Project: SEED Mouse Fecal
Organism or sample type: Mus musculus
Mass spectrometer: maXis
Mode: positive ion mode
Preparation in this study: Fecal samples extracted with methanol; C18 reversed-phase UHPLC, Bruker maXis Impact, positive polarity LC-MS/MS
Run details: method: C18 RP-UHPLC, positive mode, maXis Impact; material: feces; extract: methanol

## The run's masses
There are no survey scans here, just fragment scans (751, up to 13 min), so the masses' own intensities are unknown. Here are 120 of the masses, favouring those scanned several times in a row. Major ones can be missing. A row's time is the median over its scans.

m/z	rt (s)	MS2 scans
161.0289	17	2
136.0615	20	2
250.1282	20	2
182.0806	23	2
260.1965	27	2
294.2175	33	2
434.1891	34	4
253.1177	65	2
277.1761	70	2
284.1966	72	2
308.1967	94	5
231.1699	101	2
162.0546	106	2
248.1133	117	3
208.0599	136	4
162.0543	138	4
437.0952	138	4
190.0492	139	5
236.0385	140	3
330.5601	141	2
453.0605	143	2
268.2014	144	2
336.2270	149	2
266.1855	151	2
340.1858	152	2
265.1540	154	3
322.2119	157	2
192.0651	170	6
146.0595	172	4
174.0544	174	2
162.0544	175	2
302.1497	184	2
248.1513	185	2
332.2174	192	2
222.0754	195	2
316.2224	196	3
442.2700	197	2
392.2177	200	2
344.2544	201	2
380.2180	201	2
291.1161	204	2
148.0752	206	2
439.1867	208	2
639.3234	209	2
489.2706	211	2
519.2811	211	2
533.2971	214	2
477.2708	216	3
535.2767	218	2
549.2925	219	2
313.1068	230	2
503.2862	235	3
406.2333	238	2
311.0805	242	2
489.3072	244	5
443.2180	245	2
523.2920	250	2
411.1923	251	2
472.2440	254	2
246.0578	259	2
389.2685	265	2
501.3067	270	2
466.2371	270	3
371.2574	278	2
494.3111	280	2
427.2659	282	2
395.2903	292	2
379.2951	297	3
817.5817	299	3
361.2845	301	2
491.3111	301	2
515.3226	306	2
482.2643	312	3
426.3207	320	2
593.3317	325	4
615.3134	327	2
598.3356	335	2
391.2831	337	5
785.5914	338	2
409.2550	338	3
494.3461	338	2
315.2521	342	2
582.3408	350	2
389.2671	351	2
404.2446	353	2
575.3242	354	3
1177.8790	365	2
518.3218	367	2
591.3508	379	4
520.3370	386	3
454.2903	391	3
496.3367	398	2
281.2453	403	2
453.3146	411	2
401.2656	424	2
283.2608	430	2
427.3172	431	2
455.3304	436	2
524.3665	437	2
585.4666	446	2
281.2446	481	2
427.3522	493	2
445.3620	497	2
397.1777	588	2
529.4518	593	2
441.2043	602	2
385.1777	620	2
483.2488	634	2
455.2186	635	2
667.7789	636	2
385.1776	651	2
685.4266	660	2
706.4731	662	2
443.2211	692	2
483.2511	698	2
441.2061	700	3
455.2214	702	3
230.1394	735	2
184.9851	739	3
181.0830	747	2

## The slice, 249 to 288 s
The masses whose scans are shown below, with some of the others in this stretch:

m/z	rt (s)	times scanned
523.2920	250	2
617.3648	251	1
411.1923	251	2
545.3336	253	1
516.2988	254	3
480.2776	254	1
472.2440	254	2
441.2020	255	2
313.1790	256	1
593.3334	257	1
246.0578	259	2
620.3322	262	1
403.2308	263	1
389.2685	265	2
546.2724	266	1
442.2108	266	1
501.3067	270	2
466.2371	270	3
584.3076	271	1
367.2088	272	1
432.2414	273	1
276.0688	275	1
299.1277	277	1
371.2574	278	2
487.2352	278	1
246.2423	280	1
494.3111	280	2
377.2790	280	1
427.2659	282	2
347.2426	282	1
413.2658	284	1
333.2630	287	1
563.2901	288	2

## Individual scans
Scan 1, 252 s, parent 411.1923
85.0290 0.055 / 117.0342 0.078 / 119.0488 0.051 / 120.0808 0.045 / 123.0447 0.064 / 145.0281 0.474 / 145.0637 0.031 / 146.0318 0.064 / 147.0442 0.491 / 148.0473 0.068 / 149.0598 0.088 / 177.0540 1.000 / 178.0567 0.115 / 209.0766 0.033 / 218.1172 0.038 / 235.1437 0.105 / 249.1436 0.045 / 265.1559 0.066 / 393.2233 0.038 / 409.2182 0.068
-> Tentatively COc1cc(C=CC(=O)NCCCCNC(=O)C=Cc2ccc(O)cc2)ccc1O (C23H26N2O5, [M+H]+). Estimated probability 0.65.
Candidates for C23H26N2O5 [M+H]+, with the chance of each:
  COc1cc(C=CC(=O)NCCCCNC(=O)C=Cc2ccc(O)cc2)ccc1O 0.65
  Coumaroyl feruloylputrescine, COc1cc(C=CC(=O)N(CCCCN)C(=O)C=Cc2ccc(O)cc2)ccc1O 0.07
  none of these 0.28
Annotated peaks:
  85.0290 C4H5O2+
  117.0342 C8H5O+
  119.0488 C8H7O+
  120.0808 C8H10N+
  123.0447 C7H7O2+
  145.0281 C9H5O2+
  147.0442 C9H7O2+
  149.0598 C9H9O2+
  177.0540 C10H9O3+
  235.1437 C13H19N2O2+

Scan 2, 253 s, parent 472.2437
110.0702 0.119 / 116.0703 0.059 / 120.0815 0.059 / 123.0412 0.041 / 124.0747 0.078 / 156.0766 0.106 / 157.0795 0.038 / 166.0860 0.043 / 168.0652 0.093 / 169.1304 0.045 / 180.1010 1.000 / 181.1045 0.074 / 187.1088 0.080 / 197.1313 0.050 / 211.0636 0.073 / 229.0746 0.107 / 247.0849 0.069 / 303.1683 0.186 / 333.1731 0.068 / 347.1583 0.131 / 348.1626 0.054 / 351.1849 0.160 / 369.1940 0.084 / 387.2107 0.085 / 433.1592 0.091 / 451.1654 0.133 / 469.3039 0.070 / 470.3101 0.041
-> Ion formula probably C25H34N3O6+. Another ion of the same compound would help confirm this. Estimated probability 0.57.
Annotated peaks:
  110.0702 C5H8N3+
  116.0703 C5H10NO2+
  120.0815 C8H10N+
  123.0412 C2H7N2O4+
  124.0747 C7H10NO+
  156.0766 C6H10N3O2+
  166.0860 C9H12NO2+
  168.0652 C8H10NO3+
  180.1010 C10H14NO2+
  197.1313 C15H17+
  229.0746 C16H9N2+
  247.0849 C16H11N2O+
  303.1683 C17H23N2O3+
  347.1583 C18H23N2O5+

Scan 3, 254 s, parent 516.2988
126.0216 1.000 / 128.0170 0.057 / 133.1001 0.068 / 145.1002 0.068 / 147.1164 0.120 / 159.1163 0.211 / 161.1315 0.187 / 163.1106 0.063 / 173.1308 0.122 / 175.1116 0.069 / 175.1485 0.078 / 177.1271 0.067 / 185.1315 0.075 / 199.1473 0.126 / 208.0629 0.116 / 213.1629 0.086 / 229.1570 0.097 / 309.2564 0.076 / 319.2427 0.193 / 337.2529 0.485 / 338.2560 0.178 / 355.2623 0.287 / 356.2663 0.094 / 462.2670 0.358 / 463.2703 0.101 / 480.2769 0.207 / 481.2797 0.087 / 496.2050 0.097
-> Putatively taurohyocholic acid (C26H45NO7S, [M+H]+): C1CC2C3C(O)C(O)C4CC(O)CCC4(C)C3CCC2(C)C1C(C)CCC(=O)NCCS(=O)(=O)O.
Annotated peaks:
  126.0216 C2H8NO3S+
  133.1001 C10H13+
  145.1002 C11H13+
  147.1164 C11H15+
  159.1163 C12H15+
  161.1315 C12H17+
  163.1106 C11H15O+
  173.1308 C13H17+
  175.1116 C12H15O+
  175.1485 C13H19+
  177.1271 C12H17O+
  185.1315 C14H17+
  199.1473 C15H19+
  208.0629 C7H14NO4S+ (piece *C(C)CCC(=O)NCCS(=O)(=O)O)
  213.1629 C16H21+
  229.1570 C16H21O+
  309.2564 C23H33+
  462.2670 C26H40NO4S+ loss of 3 H2O
  480.2769 C26H42NO5S+ loss of 2 H2O

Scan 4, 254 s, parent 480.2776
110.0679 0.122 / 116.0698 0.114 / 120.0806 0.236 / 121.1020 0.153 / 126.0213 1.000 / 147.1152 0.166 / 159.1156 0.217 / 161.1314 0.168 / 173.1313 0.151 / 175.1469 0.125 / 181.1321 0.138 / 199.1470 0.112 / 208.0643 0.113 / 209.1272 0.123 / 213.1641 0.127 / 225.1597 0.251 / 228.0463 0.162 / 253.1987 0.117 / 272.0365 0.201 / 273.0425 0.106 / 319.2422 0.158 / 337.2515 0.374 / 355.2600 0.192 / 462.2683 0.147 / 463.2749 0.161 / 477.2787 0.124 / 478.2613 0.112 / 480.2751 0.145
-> Comes out with scan 3, and together they fit one molecule, C26H45NO7S, as [M+H]+ there and [M+H-2H2O]+ here. That would make the ion C26H42NO5S+.
Annotated peaks:
  116.0698 C5H10NO2+
  120.0806 C8H10N+
  121.1020 C9H13+
  126.0213 C2H8NO3S+
  147.1152 C11H15+
  159.1156 C12H15+
  161.1314 C12H17+
  173.1313 C13H17+
  175.1469 C13H19+
  199.1470 C15H19+
  208.0643 C7H14NO4S+
  228.0463 C13H10NOS+
  253.1987 C16H29S+
  355.2600 C24H35O2+
  462.2683 C26H40NO4S+ loss of H2O
  480.2751 C26H42NO5S+ precursor

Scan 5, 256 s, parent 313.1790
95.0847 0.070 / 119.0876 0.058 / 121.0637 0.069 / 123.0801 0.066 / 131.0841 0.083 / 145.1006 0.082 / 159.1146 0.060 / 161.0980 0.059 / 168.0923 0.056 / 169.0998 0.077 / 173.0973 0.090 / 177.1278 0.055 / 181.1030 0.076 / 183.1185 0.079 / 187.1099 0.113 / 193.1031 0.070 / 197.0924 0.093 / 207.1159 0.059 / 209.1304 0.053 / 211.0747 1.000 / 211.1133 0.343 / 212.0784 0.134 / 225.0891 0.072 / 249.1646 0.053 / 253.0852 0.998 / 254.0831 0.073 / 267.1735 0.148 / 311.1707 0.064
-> Ion formula probably C20H25O3+. Another ion of the same compound would help confirm this.

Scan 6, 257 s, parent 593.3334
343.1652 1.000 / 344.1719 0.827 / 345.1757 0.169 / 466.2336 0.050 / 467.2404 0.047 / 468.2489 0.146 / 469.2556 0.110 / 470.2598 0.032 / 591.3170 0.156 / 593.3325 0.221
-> Likely formula C33H44N4O6 ([M+H]+, ion C33H45N4O6+). Estimated probability 0.88. Likely class: Tetrapyrroles and derivatives.
Candidates for C33H44N4O6 [M+H]+, with the chance of each:
  CCC1=C(C)C(=O)NC1CC1=NC(=Cc2[nH]c(CC3NC(=O)C(CC)C3C)c(C)c2CCC(=O)O)C(CCC(=O)O)=C1C (in silico) 0.12
  CCC=C(C)C(Cc1[nH]c(C=C2N=C(CC3NC(=O)C(C)=C3CC)C(C)=C2CCC(=O)O)c(CCC(=O)O)c1C)NC=O 0.04
  none of these 0.84
Annotated peaks:
  467.2404 C28H35O6+
  469.2556 C28H37O6+
  593.3325 C33H45N4O6+ precursor

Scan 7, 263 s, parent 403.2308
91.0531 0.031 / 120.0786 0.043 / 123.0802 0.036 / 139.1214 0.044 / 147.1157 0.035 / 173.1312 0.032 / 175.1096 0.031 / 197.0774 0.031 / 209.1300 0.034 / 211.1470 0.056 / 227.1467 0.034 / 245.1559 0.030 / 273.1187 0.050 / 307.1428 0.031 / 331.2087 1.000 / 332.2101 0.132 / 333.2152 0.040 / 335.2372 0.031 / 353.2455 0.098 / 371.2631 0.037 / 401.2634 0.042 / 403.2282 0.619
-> Likely formula C18H36O8 ([M+Na]+, ion C18H36NaO8+). A better scan would help confirm this. Estimated probability 0.76.
Candidates for C18H36O8 [M+Na]+, with the chance of each:
  CC(O)COC(C)COC(C)COC(C)COC(C)COCCC(=O)O 0.23
  CCC(C)COCCOCCOCCOCCOCCOCCC(=O)O 0.09
  none of these 0.68

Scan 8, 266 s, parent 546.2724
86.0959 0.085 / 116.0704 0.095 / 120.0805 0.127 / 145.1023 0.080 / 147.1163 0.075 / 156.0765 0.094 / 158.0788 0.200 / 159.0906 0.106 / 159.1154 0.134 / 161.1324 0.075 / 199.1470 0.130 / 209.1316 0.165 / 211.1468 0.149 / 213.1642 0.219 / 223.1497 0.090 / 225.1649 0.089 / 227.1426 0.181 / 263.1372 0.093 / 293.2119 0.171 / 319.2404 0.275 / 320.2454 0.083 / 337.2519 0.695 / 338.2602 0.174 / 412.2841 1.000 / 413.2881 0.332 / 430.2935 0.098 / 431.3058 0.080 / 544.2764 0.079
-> Small ions: 161.1324 C12H17+, 147.1163 C11H15+, 120.0805 C8H10N+, 116.0704 C5H10NO2+, 86.0959 C5H12N+. No confident formula. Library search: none. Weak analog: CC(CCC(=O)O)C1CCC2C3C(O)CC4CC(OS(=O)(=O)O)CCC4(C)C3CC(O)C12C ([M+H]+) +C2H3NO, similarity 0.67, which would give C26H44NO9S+.

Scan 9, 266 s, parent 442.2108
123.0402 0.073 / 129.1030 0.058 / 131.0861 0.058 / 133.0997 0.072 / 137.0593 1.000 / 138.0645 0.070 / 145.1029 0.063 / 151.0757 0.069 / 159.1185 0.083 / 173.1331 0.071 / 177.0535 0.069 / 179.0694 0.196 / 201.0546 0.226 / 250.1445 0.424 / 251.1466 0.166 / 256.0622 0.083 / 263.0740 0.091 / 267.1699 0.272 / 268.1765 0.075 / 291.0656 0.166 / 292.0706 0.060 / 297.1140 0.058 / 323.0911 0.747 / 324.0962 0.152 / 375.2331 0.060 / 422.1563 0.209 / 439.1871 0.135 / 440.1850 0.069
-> Small ions: 129.1030 C6H13N2O+. No confident formula. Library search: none.

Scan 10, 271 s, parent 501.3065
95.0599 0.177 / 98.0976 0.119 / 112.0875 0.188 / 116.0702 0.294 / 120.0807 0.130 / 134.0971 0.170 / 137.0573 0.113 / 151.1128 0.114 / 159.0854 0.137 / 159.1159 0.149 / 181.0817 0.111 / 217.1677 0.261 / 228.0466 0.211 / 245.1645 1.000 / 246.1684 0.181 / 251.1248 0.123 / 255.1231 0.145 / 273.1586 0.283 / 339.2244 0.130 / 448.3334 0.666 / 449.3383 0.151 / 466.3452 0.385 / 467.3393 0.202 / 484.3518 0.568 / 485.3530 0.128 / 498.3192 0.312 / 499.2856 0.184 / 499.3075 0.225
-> Small ions: 120.0807 C8H10N+, 116.0702 C5H10NO2+, 98.0976 C6H12N+. No confident formula. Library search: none.

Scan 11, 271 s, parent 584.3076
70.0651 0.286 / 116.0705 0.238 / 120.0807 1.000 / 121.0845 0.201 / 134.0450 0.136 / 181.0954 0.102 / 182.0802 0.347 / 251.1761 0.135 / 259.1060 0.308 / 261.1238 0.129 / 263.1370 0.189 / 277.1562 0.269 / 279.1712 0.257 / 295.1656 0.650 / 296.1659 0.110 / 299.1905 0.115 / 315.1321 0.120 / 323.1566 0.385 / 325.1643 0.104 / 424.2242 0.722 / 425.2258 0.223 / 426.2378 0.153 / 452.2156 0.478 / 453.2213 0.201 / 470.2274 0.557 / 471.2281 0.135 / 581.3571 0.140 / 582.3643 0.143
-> Small ions: 120.0807 C8H10N+, 116.0705 C5H10NO2+, 70.0651 C4H8N+. Possible markers: 120.0807 (phenylalanine immonium), 70.0651 (proline immonium). No confident formula. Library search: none.

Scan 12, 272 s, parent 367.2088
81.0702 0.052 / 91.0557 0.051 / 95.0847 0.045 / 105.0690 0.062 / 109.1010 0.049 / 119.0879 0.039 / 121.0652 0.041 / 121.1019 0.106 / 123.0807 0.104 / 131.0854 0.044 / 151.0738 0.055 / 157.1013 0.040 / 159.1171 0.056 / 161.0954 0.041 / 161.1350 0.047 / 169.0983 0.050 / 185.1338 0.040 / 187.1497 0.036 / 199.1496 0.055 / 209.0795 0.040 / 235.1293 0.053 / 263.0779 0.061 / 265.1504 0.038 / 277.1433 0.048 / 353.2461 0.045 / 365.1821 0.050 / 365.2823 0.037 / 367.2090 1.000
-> Ion formula probably C20H31O6+. Estimated probability 0.53.
Annotated peaks:
  81.0702 C6H9+
  95.0847 C7H11+
  105.0690 C8H9+
  109.1010 C8H13+
  121.0652 C8H9O+
  121.1019 C9H13+
  123.0807 C8H11O+
  131.0854 C10H11+
  151.0738 C9H11O2+
  157.1013 C12H13+
  159.1171 C12H15+
  161.0954 C11H13O+
  209.0795 C11H13O4+
  277.1433 C16H21O4+ loss of C4H10O2
  367.2090 C20H31O6+ precursor

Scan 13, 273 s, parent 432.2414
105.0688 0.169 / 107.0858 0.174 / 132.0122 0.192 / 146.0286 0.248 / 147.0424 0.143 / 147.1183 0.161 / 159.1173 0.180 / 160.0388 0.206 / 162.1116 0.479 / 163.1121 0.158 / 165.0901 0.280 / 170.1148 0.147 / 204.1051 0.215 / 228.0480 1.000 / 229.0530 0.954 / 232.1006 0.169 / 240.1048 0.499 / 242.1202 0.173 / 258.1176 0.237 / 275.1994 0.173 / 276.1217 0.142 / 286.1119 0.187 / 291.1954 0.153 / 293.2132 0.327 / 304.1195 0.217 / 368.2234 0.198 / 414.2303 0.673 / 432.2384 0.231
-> Likely formula C21H37NO6S ([M+H]+, ion C21H38NO6S+). Estimated probability 0.71.
Annotated peaks:
  105.0688 C8H9+
  107.0858 C8H11+
  132.0122 C4H6NO2S+
  147.0424 C9H7O2+
  147.1183 C8H19S+
  159.1173 C12H15+
  160.0388 C9H6NO2+
  162.1116 C7H16NO3+
  165.0901 C10H13O2+
  204.1051 C9H18NO2S+
  229.0530 C10H13O4S+
  232.1006 C10H18NO3S+
  240.1048 C12H18NO2S+
  242.1202 C12H20NO2S+
  275.1994 C18H27O2+
  286.1119 C13H20NO4S+
  293.2132 C15H33O3S+
  304.1195 C13H22NO5S+
  368.2234 C20H34NO3S+ loss of CH2O2 + H2O
  414.2303 C21H36NO5S+ loss of H2O
  432.2384 C21H38NO6S+ precursor

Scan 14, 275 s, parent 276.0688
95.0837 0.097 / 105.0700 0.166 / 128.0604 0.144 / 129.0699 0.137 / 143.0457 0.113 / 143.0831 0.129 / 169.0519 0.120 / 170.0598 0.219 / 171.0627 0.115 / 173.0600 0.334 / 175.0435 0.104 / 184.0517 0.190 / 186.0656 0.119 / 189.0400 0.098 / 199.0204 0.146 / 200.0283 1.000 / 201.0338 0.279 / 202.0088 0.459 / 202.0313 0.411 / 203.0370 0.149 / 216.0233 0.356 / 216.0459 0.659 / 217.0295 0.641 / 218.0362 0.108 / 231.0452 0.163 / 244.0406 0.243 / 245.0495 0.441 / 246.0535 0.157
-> Ion formula probably C14H14NO3S+. Estimated probability 0.89.
Annotated peaks:
  105.0700 C8H9+
  129.0699 C10H9+
  170.0598 C11H8NO+
  173.0600 C11H9O2+
  199.0204 C12H7OS+ loss of C2H7NO2
  202.0313 C11H8NOS+ loss of C3H6O2
  216.0459 C12H10NOS+ loss of C2H4O2
  217.0295 C12H9O2S+ loss of C2H5NO
  231.0452 C13H11O2S+ loss of CH3NO
  244.0406 C13H10NO2S+ loss of CH4O

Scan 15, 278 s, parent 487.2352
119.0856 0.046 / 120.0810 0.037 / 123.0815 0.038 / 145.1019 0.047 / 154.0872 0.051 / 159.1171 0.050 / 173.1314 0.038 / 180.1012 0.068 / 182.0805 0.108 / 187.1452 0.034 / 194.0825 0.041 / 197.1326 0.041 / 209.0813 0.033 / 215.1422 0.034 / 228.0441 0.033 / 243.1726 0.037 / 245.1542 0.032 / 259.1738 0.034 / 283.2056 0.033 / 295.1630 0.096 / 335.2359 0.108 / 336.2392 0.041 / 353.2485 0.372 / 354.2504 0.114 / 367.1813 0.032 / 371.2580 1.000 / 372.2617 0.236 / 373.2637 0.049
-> Ion formula probably C24H39O8S+. Estimated probability 0.77. Likely class: Steroids and steroid derivatives.
Candidates for C24H38O8S [M+H]+, with the chance of each:
  CC(CCC(=O)O)C1CCC2C3C(OS(=O)(=O)O)CC4CC(=O)CCC4(C)C3CC(O)C12C 0.21
  CC(CCC(=O)O)C1CCC2C3C(O)C=C4CC(OS(=O)(=O)O)CCC4(C)C3CC(O)C12C (in silico) 0.03
  none of these 0.76
Annotated peaks:
  119.0856 C9H11+
  145.1019 C11H13+
  159.1171 C12H15+
  197.1326 C15H17+
  335.2359 C21H35OS+
  371.2580 C21H39O3S+

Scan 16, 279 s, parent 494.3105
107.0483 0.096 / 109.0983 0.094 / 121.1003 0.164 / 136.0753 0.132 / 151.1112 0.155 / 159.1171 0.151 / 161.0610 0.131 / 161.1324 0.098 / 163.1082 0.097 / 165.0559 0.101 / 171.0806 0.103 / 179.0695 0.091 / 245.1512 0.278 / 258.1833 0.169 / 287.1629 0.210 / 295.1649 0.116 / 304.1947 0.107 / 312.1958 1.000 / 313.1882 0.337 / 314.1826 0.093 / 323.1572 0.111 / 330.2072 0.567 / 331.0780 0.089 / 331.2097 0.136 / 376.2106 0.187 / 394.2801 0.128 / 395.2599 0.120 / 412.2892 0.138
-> Likely formula C27H43NO7 ([M+H]+, ion C27H44NO7+). A better scan would help confirm this. Estimated probability 0.82.
Annotated peaks:
  107.0483 C7H7O+
  121.1003 C9H13+
  136.0753 C8H10NO+
  151.1112 C10H15O+
  159.1171 C12H15+
  161.1324 C12H17+
  171.0806 C12H11O+
  179.0695 C10H11O3+
  245.1512 C16H21O2+
  258.1833 C17H24NO+
  287.1629 C18H23O3+
  330.2072 C20H28NO3+
  376.2106 C21H30NO5+
  394.2801 C19H40NO7+
  395.2599 C26H35O3+

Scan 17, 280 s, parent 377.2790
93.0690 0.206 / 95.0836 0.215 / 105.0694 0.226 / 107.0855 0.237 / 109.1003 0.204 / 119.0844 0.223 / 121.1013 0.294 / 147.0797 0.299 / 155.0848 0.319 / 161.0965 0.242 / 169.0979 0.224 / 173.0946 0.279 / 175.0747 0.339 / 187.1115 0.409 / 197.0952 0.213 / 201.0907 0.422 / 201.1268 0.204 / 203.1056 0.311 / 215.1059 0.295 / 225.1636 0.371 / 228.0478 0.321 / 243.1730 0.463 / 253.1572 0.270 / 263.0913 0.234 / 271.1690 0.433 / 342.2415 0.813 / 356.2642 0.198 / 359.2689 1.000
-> Likely formula C22H36N2O3 ([M+H]+, ion C22H37N2O3+). Estimated probability 0.71.
Annotated peaks:
  93.0690 C7H9+
  95.0836 C7H11+
  105.0694 C8H9+
  107.0855 C8H11+
  109.1003 C8H13+
  119.0844 C9H11+
  121.1013 C9H13+
  147.0797 C10H11O+
  155.0848 C12H11+
  161.0965 C11H13O+
  169.0979 C8H13N2O2+
  173.0946 C12H13O+
  175.0747 C11H11O2+
  187.1115 C13H15O+
  197.0952 C14H13O+
  201.0907 C13H13O2+
  201.1268 C14H17O+
  203.1056 C13H15O2+
  243.1730 C17H23O+
  342.2415 C22H32NO2+ loss of H2O + NH3
  359.2689 C22H35N2O2+ loss of H2O

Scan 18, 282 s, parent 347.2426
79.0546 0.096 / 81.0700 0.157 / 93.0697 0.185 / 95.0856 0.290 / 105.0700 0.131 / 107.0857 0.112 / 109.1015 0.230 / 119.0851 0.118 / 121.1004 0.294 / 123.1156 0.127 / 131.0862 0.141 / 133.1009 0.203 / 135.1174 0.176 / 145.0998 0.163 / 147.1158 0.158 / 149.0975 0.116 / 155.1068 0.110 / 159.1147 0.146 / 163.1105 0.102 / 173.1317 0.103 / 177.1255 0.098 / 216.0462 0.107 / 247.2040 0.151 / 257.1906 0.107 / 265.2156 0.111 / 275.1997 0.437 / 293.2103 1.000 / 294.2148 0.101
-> Likely formula C18H34O6 ([M+H]+, ion C18H35O6+). Estimated probability 0.98. Likely class: Fatty Acyls.
Annotated peaks:
  79.0546 C6H7+
  81.0700 C6H9+
  93.0697 C7H9+
  95.0856 C7H11+
  105.0700 C8H9+
  107.0857 C8H11+
  109.1015 C8H13+
  119.0851 C9H11+
  121.1004 C9H13+
  123.1156 C9H15+
  131.0862 C10H11+
  133.1009 C10H13+
  135.1174 C10H15+
  145.0998 C11H13+
  147.1158 C11H15+
  155.1068 C9H15O2+
  159.1147 C12H15+
  163.1105 C11H15O+
  173.1317 C13H17+
  177.1255 C12H17O+
  247.2040 C17H27O+
  257.1906 C18H25O+
  265.2156 C17H29O2+
  275.1997 C18H27O2+
  293.2103 C18H29O3+ loss of 3 H2O

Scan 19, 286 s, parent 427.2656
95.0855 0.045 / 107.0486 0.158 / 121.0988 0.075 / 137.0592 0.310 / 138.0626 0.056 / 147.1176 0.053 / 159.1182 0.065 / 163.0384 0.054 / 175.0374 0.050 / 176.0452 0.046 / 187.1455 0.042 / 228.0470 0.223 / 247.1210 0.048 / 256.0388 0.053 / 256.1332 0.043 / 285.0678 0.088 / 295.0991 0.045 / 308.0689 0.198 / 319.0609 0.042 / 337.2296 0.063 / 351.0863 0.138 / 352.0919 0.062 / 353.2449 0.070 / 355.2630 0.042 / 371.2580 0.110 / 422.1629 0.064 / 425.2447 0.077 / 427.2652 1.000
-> Small ions: 95.0855 C7H11+. No confident formula. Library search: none.

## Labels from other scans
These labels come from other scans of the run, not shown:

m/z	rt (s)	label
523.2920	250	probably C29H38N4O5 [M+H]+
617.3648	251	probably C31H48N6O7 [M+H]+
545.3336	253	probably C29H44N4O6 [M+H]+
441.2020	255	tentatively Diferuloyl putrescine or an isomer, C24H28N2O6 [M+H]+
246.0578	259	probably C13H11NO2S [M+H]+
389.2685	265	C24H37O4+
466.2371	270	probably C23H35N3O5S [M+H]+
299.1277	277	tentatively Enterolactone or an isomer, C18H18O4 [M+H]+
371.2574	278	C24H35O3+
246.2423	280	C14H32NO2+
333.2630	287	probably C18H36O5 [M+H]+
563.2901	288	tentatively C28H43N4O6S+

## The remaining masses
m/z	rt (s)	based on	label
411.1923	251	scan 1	tentatively COc1cc(C=CC(=O)NCCCCNC(=O)C=Cc2ccc(O)cc2)ccc1O, C23H26N2O5 [M+H]+
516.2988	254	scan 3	putatively taurohyocholic acid, C26H45NO7S [M+H]+
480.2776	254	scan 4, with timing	probably [M+H-2H2O]+ of the molecule that gives 516.2988 (putatively taurohyocholic acid)
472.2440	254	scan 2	tentatively C25H34N3O6+
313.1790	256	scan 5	tentatively C20H25O3+
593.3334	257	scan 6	probably C33H44N4O6 [M+H]+
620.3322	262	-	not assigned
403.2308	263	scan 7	probably C18H36O8 [M+Na]+
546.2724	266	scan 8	not assigned
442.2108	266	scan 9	not assigned
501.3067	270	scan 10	not assigned
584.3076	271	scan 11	not assigned
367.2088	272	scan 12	tentatively C20H31O6+
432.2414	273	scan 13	probably C21H37NO6S [M+H]+
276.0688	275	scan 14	tentatively C14H14NO3S+
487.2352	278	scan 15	tentatively C24H39O8S+
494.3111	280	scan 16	probably C27H43NO7 [M+H]+
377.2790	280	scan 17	probably C22H36N2O3 [M+H]+
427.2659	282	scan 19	not assigned
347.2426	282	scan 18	probably C18H34O6 [M+H]+
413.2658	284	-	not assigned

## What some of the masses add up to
- At 254 s, 2 masses probably come from one molecule, putatively taurohyocholic acid (C26H45NO7S): 516.2988 [M+H]+ and 480.2776 [M+H-2H2O]+.